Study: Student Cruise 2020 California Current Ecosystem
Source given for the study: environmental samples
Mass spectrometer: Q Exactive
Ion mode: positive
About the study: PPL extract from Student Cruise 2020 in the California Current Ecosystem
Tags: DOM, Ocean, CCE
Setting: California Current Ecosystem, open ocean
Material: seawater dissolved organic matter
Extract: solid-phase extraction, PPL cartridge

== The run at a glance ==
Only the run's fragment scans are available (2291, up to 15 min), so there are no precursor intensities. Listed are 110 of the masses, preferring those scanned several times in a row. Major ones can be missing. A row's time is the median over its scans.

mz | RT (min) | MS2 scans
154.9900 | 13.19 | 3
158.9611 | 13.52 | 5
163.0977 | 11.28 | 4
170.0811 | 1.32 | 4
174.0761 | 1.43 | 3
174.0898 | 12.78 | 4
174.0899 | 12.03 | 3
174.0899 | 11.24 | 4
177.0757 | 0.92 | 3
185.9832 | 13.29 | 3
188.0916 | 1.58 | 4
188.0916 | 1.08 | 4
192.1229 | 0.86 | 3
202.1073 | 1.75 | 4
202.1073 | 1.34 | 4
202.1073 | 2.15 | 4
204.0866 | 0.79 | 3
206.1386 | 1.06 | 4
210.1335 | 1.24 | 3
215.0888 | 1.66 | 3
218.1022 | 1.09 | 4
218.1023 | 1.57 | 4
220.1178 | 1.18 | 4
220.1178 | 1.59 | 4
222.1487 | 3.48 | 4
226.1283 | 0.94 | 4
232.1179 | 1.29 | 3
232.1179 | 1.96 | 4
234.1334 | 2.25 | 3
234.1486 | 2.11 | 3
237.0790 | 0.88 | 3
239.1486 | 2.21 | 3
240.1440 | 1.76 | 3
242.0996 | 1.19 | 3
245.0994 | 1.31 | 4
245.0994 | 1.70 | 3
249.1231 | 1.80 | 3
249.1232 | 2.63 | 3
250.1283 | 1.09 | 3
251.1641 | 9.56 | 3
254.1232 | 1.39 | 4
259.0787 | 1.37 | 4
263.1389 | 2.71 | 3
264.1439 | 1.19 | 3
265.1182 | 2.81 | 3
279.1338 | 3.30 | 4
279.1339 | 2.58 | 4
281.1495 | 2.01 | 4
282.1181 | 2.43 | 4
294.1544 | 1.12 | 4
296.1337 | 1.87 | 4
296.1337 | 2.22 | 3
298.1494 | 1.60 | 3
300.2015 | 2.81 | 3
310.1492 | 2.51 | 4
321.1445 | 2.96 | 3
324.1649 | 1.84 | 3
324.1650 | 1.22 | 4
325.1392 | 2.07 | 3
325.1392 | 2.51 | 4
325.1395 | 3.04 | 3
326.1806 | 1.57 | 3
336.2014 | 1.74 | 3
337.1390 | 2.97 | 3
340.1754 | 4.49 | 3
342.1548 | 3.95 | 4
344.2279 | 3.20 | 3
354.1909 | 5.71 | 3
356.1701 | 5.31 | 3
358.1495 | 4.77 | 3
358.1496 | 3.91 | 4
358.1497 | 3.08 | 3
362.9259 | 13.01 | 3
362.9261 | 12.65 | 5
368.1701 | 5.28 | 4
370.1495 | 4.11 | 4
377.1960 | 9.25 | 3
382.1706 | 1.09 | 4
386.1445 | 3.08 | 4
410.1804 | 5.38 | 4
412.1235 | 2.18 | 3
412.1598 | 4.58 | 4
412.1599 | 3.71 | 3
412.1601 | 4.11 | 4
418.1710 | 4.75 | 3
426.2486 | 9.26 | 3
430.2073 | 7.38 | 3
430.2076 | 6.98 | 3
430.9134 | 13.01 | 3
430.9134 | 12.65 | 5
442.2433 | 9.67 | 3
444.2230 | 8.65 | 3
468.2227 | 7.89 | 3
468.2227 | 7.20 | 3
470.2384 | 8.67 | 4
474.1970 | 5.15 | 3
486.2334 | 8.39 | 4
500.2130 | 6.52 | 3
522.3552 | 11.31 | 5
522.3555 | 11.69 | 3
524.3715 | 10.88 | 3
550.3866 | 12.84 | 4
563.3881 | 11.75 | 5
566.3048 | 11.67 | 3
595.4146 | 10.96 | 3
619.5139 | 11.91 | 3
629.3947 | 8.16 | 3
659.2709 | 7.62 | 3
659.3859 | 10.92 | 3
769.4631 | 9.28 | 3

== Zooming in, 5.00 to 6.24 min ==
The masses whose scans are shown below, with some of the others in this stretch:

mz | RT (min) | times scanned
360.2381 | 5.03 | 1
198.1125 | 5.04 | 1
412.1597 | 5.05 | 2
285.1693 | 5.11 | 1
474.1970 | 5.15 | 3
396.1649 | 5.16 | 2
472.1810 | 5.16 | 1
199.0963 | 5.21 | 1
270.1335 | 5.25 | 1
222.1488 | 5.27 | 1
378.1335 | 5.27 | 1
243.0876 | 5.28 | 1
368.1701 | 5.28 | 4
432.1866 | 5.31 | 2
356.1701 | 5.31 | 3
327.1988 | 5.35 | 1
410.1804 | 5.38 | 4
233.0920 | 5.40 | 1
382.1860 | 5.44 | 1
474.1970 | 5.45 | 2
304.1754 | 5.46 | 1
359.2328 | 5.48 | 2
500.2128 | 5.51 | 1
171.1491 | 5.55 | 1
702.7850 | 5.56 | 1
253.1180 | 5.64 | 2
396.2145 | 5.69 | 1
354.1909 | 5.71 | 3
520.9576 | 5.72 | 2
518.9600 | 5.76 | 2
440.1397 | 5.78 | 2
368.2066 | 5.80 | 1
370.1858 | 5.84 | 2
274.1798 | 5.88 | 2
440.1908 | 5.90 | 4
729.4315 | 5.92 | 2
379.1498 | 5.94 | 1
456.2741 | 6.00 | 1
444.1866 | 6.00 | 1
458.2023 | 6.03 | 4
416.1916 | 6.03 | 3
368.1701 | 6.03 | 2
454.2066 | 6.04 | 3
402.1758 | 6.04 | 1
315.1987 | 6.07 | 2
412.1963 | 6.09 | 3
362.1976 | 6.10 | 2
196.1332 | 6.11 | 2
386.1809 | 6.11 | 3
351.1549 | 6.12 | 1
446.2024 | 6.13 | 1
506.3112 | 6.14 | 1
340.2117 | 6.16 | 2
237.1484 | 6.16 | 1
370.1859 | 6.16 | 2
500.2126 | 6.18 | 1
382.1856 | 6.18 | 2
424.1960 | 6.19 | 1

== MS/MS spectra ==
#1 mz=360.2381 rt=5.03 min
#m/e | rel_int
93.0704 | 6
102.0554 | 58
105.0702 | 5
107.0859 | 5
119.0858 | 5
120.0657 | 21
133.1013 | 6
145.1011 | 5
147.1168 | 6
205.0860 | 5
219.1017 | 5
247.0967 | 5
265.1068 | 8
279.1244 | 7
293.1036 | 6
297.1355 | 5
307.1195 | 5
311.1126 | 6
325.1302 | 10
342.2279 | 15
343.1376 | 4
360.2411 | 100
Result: Ion C18H34NO6+, likely [M+H]+ of C18H33NO6; structure open.
Peak formulas, by exact mass:
93.0704 C7H9+
102.0554 C4H8NO2+
105.0702 C8H9+
107.0859 C8H11+
119.0858 C9H11+
120.0657 C4H10NO3+
133.1013 C10H13+
145.1011 C11H13+
147.1168 C11H15+
342.2279 C18H32NO5+ loss of H2O
360.2411 precursor

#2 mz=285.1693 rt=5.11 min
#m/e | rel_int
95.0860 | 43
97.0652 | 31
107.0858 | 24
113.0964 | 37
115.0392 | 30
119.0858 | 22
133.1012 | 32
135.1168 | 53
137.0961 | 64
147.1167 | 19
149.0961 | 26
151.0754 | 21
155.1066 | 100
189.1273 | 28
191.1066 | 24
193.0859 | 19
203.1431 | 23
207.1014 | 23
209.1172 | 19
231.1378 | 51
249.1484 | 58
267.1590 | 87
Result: Ion C15H25O5+, likely [M+H]+ of C15H24O5; structure open.
Peak formulas, by exact mass:
95.0860 C7H11+
97.0652 C6H9O+
107.0858 C8H11+
113.0964 C7H13O+
115.0392 C5H7O3+
119.0858 C9H11+
133.1012 C10H13+
135.1168 C10H15+
137.0961 C9H13O+
147.1167 C11H15+
149.0961 C10H13O+
151.0754 C9H11O2+
155.1066 C9H15O2+
189.1273 C13H17O+
191.1066 C12H15O2+
203.1431 C14H19O+
207.1014 C12H15O3+
209.1172 C12H17O3+ loss of C3H8O2
231.1378 C15H19O2+ loss of 3 H2O
249.1484 C15H21O3+ loss of 2 H2O
267.1590 C15H23O4+ loss of H2O

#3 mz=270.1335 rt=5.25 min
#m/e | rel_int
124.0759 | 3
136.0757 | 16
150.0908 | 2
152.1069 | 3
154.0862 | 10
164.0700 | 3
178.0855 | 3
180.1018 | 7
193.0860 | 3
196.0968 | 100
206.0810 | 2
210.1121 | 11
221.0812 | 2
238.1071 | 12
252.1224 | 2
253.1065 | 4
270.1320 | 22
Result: Ion formula C13H20NO5+; adduct and structure open.
Peak formulas, by exact mass:
136.0757 C8H10NO+
154.0862 C8H12NO2+
180.1018 C10H14NO2+ loss of C3H6O3
196.0968 C10H14NO3+ loss of C3H6O2
210.1121 C11H16NO3+ loss of C2H4O2
238.1071 C12H16NO4+ loss of CH4O
270.1320 precursor

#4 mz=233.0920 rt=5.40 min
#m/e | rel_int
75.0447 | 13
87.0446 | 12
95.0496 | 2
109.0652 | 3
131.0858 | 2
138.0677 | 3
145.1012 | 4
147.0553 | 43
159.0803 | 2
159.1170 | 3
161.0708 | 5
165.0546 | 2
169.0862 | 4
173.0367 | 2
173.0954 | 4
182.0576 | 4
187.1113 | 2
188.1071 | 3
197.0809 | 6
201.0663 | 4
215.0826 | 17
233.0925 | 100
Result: Ion C12H13N2O3+, likely [M+H]+ of C12H12N2O3; structure open.
Peak formulas, by exact mass:
75.0447 C3H7O2+
87.0446 C4H7O2+
95.0496 C6H7O+
109.0652 C7H9O+
131.0858 C10H11+
145.1012 C11H13+ loss of CN2O3
147.0553 C8H7N2O+ loss of C4H6O2
159.0803 C11H11O+ loss of CH2N2O2
161.0708 C9H9N2O+ loss of C3H4O2
165.0546 C9H9O3+ loss of C3H4N2
201.0663 C11H9N2O2+ loss of CH4O
215.0826 C12H11N2O2+ loss of H2O
233.0925 precursor

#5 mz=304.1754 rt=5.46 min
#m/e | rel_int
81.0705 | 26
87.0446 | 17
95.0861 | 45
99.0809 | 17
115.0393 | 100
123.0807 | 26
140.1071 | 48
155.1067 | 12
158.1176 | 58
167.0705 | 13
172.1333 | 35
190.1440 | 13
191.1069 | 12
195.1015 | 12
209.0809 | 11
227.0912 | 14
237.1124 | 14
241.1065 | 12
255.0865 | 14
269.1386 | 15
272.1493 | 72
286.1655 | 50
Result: Ion C14H26NO6+, likely [M+H]+ of C14H25NO6; structure open.
Peak formulas, by exact mass:
81.0705 C6H9+
87.0446 C4H7O2+
95.0861 C7H11+
99.0809 C6H11O+
115.0393 C5H7O3+
123.0807 C8H11O+
140.1071 C8H14NO+
155.1067 C9H15O2+
158.1176 C8H16NO2+
167.0705 C9H11O3+
172.1333 C9H18NO2+
190.1440 C9H20NO3+
191.1069 C12H15O2+
195.1015 C11H15O3+
209.0809 C11H13O4+
227.0912 C11H15O5+
237.1124 C13H17O4+
269.1386 C14H21O5+ loss of H2O + NH3
272.1493 C13H22NO5+ loss of CH4O
286.1655 C14H24NO5+ loss of H2O

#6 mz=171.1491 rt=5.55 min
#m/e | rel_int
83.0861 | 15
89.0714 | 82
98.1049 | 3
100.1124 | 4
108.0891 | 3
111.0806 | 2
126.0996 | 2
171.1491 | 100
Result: Ion C9H19N2O+, likely [M+H]+ of C9H18N2O; structure open.
Peak formulas, by exact mass:
83.0861 C6H11+ loss of C3H8N2O
89.0714 C3H9N2O+ loss of C6H10
100.1124 C6H14N+ loss of C3H5NO
171.1491 precursor
Structure candidates for C9H18N2O [M+H]+, most likely first:
2-amino-N-cyclohexylpropanamide, CC(N)C(=O)NC1CCCCC1 8%
2-(methylamino)-N-(1-methylcyclopentyl)acetamide, CNCC(=O)NC1(C)CCCC1 4%
1-Cyclohexyl-3-ethylurea, CCNC(=O)NC1CCCCC1 4%
other 84%

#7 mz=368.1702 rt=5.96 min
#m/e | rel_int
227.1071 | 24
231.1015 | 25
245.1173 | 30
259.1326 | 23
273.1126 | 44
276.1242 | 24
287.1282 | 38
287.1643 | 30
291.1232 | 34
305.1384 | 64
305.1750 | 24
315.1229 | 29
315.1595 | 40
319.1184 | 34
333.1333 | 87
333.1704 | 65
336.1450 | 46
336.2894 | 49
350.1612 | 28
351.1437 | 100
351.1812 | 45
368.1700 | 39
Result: Ion formula C18H26NO7+; adduct and structure open.
Peak formulas, by exact mass:
227.1071 C15H15O2+
231.1015 C14H15O3+
245.1173 C15H17O3+
273.1126 C16H17O4+
276.1242 C15H18NO4+ loss of C3H8O3
287.1282 C17H19O4+
291.1232 C16H19O5+ loss of C2H7NO2
305.1384 C17H21O5+ loss of CH5NO2
315.1229 C18H19O5+ loss of 2 H2O + NH3
319.1184 C17H19O6+
333.1333 C18H21O6+ loss of H2O + NH3
336.1450 C17H22NO6+ loss of CH4O
350.1612 C18H24NO6+ loss of H2O
351.1437 C18H23O7+ loss of NH3
368.1700 precursor

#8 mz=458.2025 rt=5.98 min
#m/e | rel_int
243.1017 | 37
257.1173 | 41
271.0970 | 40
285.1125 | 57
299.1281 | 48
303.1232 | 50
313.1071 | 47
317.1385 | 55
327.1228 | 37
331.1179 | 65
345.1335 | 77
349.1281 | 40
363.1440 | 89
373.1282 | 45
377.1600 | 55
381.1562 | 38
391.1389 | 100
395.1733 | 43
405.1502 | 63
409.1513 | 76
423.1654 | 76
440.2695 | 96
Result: Ion C21H32NO10+, likely [M+NH4]+ of C21H28O10; structure open.
Peak formulas, by exact mass:
243.1017 C15H15O3+
299.1281 C18H19O4+
313.1071 C18H17O5+
317.1385 C18H21O5+
327.1228 C19H19O5+
331.1179 C18H19O6+
345.1335 C19H21O6+
349.1281 C18H21O7+
363.1440 C19H23O7+
373.1282 C20H21O7+
377.1600 C20H25O7+
381.1562 C19H25O8+ loss of C2H7NO2
391.1389 C20H23O8+
409.1513 C20H25O9+
423.1654 C21H27O9+ loss of H2O + NH3

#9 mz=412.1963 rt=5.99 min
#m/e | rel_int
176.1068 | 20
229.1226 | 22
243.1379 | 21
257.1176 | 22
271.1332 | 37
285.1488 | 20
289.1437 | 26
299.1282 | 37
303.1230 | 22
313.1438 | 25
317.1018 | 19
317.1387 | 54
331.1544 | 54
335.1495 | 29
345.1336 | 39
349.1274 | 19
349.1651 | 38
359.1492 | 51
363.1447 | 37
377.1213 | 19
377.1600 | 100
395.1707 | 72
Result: Ion formula C20H30NO8+; adduct and structure open.
Peak formulas, by exact mass:
176.1068 C11H14NO+
229.1226 C15H17O2+
243.1379 C16H19O2+
271.1332 C17H19O3+
285.1488 C18H21O3+
289.1437 C17H21O4+
299.1282 C18H19O4+
303.1230 C17H19O5+
313.1438 C19H21O4+
317.1018 C17H17O6+
317.1387 C18H21O5+
331.1544 C19H23O5+
335.1495 C18H23O6+ loss of C2H7NO2
345.1336 C19H21O6+
349.1651 C19H25O6+ loss of CH5NO2
359.1492 C20H23O6+ loss of 2 H2O + NH3
363.1447 C19H23O7+
377.1600 C20H25O7+ loss of H2O + NH3
395.1707 C20H27O8+ loss of NH3

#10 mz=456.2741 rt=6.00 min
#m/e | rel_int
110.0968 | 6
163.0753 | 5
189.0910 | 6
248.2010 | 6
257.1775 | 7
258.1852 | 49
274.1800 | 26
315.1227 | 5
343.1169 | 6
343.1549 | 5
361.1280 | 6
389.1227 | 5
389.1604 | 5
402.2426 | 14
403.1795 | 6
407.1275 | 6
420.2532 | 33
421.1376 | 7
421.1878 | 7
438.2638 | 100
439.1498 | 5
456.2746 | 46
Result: Ion formula C27H38NO5+; adduct and structure open.
Peak formulas, by exact mass:
110.0968 C7H12N+
163.0753 C10H11O2+
189.0910 C12H13O2+
248.2010 C16H26NO+
258.1852 C17H24NO+
274.1800 C17H24NO2+
315.1227 C18H19O5+
343.1549 C20H23O5+
402.2426 C27H32NO2+ loss of 3 H2O
420.2532 C27H34NO3+ loss of 2 H2O
438.2638 C27H36NO4+ loss of H2O
456.2746 precursor

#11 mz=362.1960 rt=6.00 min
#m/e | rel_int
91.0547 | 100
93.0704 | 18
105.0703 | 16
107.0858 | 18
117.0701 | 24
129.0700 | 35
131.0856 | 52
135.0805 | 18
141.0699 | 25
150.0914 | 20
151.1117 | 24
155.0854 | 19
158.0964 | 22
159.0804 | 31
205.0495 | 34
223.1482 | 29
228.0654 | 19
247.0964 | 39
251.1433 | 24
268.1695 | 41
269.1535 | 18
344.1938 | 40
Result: Formula candidates: C20H28NO5+, score 0.78. Under C20H28NO5+: fragments: 269.1535 C18H21O2+, 268.1695 C18H22NO+, 251.1433 C18H19O+, 247.0964 C14H15O4+, 223.1482 C17H19+, 205.0495 C11H9O4+, 159.0804 C11H11O+, 158.0964 C11H12N+, 155.0854 C12H11+, 151.1117 C10H15O+, 150.0914 C9H12NO+, 141.0699 C11H9+, 135.0805 C9H11O+, 131.0856 C10H11+, 129.0700 C10H9+, 117.0701 C9H9+, 107.0858 C8H11+, 105.0703 C8H9+, 93.0704 C7H9+, 91.0547 C7H7+. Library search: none.

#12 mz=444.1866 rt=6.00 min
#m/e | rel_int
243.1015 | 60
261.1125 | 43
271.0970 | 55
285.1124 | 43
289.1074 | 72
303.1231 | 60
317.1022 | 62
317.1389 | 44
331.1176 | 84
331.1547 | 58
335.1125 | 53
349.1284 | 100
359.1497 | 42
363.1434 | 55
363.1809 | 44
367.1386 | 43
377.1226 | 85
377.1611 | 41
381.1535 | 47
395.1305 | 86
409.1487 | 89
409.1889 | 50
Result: Ion C20H30NO10+, likely [M+NH4]+ of C20H26O10; structure open.
Peak formulas, by exact mass:
243.1015 C15H15O3+
261.1125 C15H17O4+
285.1124 C17H17O4+
303.1231 C17H19O5+
317.1022 C17H17O6+
317.1389 C18H21O5+
331.1176 C18H19O6+
331.1547 C19H23O5+
335.1125 C17H19O7+
349.1284 C18H21O7+
367.1386 C18H23O8+ loss of C2H7NO2

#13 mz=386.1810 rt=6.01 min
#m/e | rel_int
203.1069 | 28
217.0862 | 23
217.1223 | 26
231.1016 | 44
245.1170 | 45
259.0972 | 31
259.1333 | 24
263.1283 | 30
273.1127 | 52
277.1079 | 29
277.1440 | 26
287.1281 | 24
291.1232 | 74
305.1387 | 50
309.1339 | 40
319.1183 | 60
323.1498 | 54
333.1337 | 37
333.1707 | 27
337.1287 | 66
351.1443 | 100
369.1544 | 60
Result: Ion C18H28NO8+, likely [M+NH4]+ of C18H24O8; structure open.
Peak formulas, by exact mass:
203.1069 C13H15O2+
217.1223 C14H17O2+
245.1170 C15H17O3+
259.0972 C15H15O4+
259.1333 C16H19O3+
263.1283 C15H19O4+
273.1127 C16H17O4+
277.1079 C15H17O5+
277.1440 C16H21O4+
287.1281 C17H19O4+
291.1232 C16H19O5+
305.1387 C17H21O5+
309.1339 C16H21O6+ loss of C2H7NO2
319.1183 C17H19O6+
323.1498 C17H23O6+ loss of CH5NO2
333.1337 C18H21O6+ loss of 2 H2O + NH3
337.1287 C17H21O7+
351.1443 C18H23O7+ loss of H2O + NH3
369.1544 C18H25O8+ loss of NH3

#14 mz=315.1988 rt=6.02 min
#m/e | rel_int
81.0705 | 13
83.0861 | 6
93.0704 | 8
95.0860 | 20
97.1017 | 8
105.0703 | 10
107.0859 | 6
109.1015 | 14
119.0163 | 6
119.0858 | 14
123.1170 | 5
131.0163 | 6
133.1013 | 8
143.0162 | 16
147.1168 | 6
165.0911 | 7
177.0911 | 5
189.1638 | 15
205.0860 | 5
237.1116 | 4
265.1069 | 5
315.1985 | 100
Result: Level 4: C17H31O3S+.
Peak formulas, by exact mass:
81.0705 C6H9+
83.0861 C6H11+
93.0704 C7H9+
95.0860 C7H11+
97.1017 C7H13+
105.0703 C8H9+
107.0859 C8H11+
109.1015 C8H13+
119.0163 C4H7O2S+
119.0858 C9H11+
123.1170 C9H15+
131.0163 C5H7O2S+
133.1013 C10H13+
143.0162 C6H7O2S+
147.1168 C11H15+
165.0911 C10H13O2+
189.1638 C14H21+
315.1985 precursor

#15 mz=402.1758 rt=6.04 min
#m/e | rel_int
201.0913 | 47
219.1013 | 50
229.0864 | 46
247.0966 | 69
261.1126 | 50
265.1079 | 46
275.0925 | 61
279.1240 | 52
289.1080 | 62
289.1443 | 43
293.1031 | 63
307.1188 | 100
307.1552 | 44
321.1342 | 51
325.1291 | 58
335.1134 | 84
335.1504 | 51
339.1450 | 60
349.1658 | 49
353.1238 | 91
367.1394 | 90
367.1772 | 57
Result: Ion C18H28NO9+, likely [M+NH4]+ of C18H24O9; structure open.
Peak formulas, by exact mass:
201.0913 C13H13O2+
219.1013 C13H15O3+
261.1126 C15H17O4+
265.1079 C14H17O5+
275.0925 C15H15O5+
279.1240 C15H19O5+
289.1080 C16H17O5+
289.1443 C17H21O4+
293.1031 C15H17O6+
307.1188 C16H19O6+
307.1552 C17H23O5+ loss of CH5NO4
321.1342 C17H21O6+
325.1291 C16H21O7+ loss of C2H7NO2
335.1134 C17H19O7+
339.1450 C17H23O7+ loss of CH5NO2
353.1238 C17H21O8+
367.1394 C18H23O8+ loss of H2O + NH3

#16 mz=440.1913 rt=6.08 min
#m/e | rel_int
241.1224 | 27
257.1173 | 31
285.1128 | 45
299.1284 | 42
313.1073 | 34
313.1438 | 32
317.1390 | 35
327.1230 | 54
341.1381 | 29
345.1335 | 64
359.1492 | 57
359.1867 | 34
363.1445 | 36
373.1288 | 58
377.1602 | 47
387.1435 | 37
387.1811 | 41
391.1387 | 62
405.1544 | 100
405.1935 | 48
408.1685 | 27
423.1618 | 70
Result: Ion C21H30NO9+, likely [M+NH4]+ of C21H26O9; structure open.
Peak formulas, by exact mass:
241.1224 C16H17O2+
257.1173 C16H17O3+
299.1284 C18H19O4+
313.1073 C18H17O5+
313.1438 C19H21O4+
317.1390 C18H21O5+
327.1230 C19H19O5+
345.1335 C19H21O6+
359.1492 C20H23O6+
363.1445 C19H23O7+ loss of C2H7NO2
373.1288 C20H21O7+
377.1602 C20H25O7+ loss of CH5NO2
391.1387 C20H23O8+
405.1544 C21H25O8+ loss of H2O + NH3

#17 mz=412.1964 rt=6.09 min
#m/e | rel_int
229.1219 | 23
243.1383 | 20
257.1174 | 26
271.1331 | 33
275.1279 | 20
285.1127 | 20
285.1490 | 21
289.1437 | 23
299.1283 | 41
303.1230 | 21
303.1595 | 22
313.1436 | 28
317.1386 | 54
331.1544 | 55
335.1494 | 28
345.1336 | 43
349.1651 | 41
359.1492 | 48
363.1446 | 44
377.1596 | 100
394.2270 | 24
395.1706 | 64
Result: Ion C20H30NO8+, likely [M+NH4]+ of C20H26O8; structure open.
Peak formulas, by exact mass:
243.1383 C16H19O2+
271.1331 C17H19O3+
275.1279 C16H19O4+
285.1127 C17H17O4+
285.1490 C18H21O3+
289.1437 C17H21O4+
299.1283 C18H19O4+
303.1230 C17H19O5+
303.1595 C18H23O4+
313.1436 C19H21O4+
317.1386 C18H21O5+
331.1544 C19H23O5+
335.1494 C18H23O6+ loss of C2H7NO2
345.1336 C19H21O6+
349.1651 C19H25O6+ loss of CH5NO2
359.1492 C20H23O6+ loss of 2 H2O + NH3
363.1446 C19H23O7+
377.1596 C20H25O7+ loss of H2O + NH3
395.1706 C20H27O8+ loss of NH3

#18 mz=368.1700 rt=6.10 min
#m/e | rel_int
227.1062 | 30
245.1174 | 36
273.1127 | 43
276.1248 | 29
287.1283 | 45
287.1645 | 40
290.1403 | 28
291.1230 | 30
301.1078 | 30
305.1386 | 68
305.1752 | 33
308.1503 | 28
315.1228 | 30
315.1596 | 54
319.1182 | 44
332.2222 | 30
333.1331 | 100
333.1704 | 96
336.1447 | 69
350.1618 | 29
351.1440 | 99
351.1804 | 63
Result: Ion formula C18H26NO7+; adduct and structure open.
Peak formulas, by exact mass:
245.1174 C15H17O3+
273.1127 C16H17O4+
276.1248 C15H18NO4+ loss of C3H8O3
287.1283 C17H19O4+
290.1403 C16H20NO4+ loss of C2H6O3
291.1230 C16H19O5+ loss of C2H7NO2
301.1078 C17H17O5+
305.1386 C17H21O5+ loss of CH5NO2
308.1503 C16H22NO5+ loss of C2H4O2
315.1228 C18H19O5+ loss of 2 H2O + NH3
319.1182 C17H19O6+
333.1331 C18H21O6+ loss of H2O + NH3
336.1447 C17H22NO6+ loss of CH4O
350.1618 C18H24NO6+ loss of H2O
351.1440 C18H23O7+ loss of NH3

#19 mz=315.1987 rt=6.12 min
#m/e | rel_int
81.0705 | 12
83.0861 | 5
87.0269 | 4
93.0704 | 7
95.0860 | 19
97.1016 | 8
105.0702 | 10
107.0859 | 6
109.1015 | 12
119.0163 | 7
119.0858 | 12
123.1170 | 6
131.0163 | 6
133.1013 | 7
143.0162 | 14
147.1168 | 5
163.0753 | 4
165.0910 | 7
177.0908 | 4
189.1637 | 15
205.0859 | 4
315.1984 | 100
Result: The ion is best explained as C17H31O3S+.
Peak formulas, by exact mass:
81.0705 C6H9+
83.0861 C6H11+
87.0269 C4H7S+
93.0704 C7H9+
95.0860 C7H11+
97.1016 C7H13+
105.0702 C8H9+
107.0859 C8H11+
109.1015 C8H13+
119.0163 C4H7O2S+
119.0858 C9H11+
123.1170 C9H15+
131.0163 C5H7O2S+
133.1013 C10H13+
143.0162 C6H7O2S+
147.1168 C11H15+
163.0753 C10H11O2+
165.0910 C10H13O2+
189.1637 C14H21+
315.1984 precursor

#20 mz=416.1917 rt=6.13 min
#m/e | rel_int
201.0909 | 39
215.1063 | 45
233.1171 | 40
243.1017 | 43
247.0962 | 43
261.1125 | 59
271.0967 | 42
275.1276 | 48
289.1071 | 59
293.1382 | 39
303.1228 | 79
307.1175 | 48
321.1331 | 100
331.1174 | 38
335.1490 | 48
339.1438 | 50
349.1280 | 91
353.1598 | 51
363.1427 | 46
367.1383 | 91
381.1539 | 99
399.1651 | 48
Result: Ion C19H30NO9+, likely [M+NH4]+ of C19H26O9; structure open.
Peak formulas, by exact mass:
201.0909 C13H13O2+
215.1063 C14H15O2+
233.1171 C14H17O3+
271.0967 C16H15O4+
275.1276 C16H19O4+
289.1071 C16H17O5+
303.1228 C17H19O5+
307.1175 C16H19O6+
321.1331 C17H21O6+
335.1490 C18H23O6+
339.1438 C17H23O7+ loss of C2H7NO2
353.1598 C18H25O7+ loss of CH5NO2
399.1651 C19H27O9+ loss of NH3

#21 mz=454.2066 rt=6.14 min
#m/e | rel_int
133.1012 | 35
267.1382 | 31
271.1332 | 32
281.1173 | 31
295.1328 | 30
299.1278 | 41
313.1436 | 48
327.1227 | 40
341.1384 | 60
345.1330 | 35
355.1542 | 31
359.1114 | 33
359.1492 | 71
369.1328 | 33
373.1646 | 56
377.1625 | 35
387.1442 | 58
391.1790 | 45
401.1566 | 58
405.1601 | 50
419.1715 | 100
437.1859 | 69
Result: Ion formula C22H32NO9+; adduct and structure open.
Peak formulas, by exact mass:
133.1012 C10H13+
271.1332 C17H19O3+
295.1328 C19H19O3+
313.1436 C19H21O4+
327.1227 C19H19O5+
341.1384 C20H21O5+
355.1542 C21H23O5+
359.1492 C20H23O6+
373.1646 C21H25O6+
387.1442 C21H23O7+
419.1715 C22H27O8+ loss of H2O + NH3

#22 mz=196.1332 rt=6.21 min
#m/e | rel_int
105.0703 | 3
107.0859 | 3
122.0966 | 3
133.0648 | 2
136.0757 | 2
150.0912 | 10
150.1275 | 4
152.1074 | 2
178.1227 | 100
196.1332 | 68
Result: Ion formula C11H18NO2+; adduct and structure open.
Peak formulas, by exact mass:
150.0912 C9H12NO+ loss of C2H6O
178.1227 C11H16NO+ loss of H2O
196.1332 precursor

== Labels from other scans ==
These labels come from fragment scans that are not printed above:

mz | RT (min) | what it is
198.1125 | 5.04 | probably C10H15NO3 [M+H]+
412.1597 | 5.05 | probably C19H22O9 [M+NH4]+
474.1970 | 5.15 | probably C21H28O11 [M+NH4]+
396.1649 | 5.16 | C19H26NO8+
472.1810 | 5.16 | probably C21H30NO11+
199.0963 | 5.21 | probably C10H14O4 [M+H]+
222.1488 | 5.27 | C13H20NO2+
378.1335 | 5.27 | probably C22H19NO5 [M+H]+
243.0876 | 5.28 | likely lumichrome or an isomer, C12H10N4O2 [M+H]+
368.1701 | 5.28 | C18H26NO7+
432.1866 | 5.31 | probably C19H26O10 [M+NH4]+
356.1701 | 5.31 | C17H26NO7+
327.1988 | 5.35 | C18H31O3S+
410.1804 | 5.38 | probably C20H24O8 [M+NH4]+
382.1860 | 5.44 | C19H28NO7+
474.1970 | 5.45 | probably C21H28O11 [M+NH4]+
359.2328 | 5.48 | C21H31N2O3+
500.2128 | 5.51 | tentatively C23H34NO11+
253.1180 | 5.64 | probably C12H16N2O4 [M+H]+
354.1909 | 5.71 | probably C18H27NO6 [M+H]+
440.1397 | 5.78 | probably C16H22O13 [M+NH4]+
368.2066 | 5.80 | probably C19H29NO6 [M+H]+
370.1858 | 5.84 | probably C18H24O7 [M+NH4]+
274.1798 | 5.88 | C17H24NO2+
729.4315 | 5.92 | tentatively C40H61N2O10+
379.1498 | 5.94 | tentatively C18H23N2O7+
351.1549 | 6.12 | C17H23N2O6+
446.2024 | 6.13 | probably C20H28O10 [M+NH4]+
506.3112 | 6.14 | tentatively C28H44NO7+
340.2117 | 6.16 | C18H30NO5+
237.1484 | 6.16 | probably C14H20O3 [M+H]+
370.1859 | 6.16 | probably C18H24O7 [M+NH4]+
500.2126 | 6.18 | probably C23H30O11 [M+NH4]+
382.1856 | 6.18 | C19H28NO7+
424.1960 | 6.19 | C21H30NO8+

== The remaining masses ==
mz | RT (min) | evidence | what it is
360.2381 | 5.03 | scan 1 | probably C18H33NO6 [M+H]+
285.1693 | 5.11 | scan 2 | probably C15H24O5 [M+H]+
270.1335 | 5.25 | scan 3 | C13H20NO5+
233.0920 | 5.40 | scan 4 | probably C12H12N2O3 [M+H]+
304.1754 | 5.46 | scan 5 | probably C14H25NO6 [M+H]+
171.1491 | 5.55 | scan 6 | probably C9H18N2O [M+H]+
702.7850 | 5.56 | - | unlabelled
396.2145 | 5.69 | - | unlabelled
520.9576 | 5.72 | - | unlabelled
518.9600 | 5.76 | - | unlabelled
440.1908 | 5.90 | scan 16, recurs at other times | probably C21H26O9 [M+NH4]+ (perhaps background, or a peak's tail)
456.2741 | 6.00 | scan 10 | C27H38NO5+
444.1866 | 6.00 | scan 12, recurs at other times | probably C20H26O10 [M+NH4]+ (perhaps background, or a peak's tail)
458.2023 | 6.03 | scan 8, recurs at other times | probably C21H28O10 [M+NH4]+ (perhaps background, or a peak's tail)
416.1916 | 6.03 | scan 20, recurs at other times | probably C19H26O9 [M+NH4]+ (perhaps background, or a peak's tail)
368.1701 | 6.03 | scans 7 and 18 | C18H26NO7+
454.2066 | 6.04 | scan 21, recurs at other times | C22H32NO9+ (perhaps background, or a peak's tail)
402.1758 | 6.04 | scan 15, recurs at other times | probably C18H24O9 [M+NH4]+ (perhaps background, or a peak's tail)
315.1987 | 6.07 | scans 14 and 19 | C17H31O3S+
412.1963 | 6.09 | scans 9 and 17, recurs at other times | probably C20H26O8 [M+NH4]+ (perhaps background, or a peak's tail)
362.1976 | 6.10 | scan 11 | unlabelled
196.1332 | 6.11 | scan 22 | C11H18NO2+
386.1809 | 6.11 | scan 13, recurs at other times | probably C18H24O8 [M+NH4]+ (perhaps background, or a peak's tail)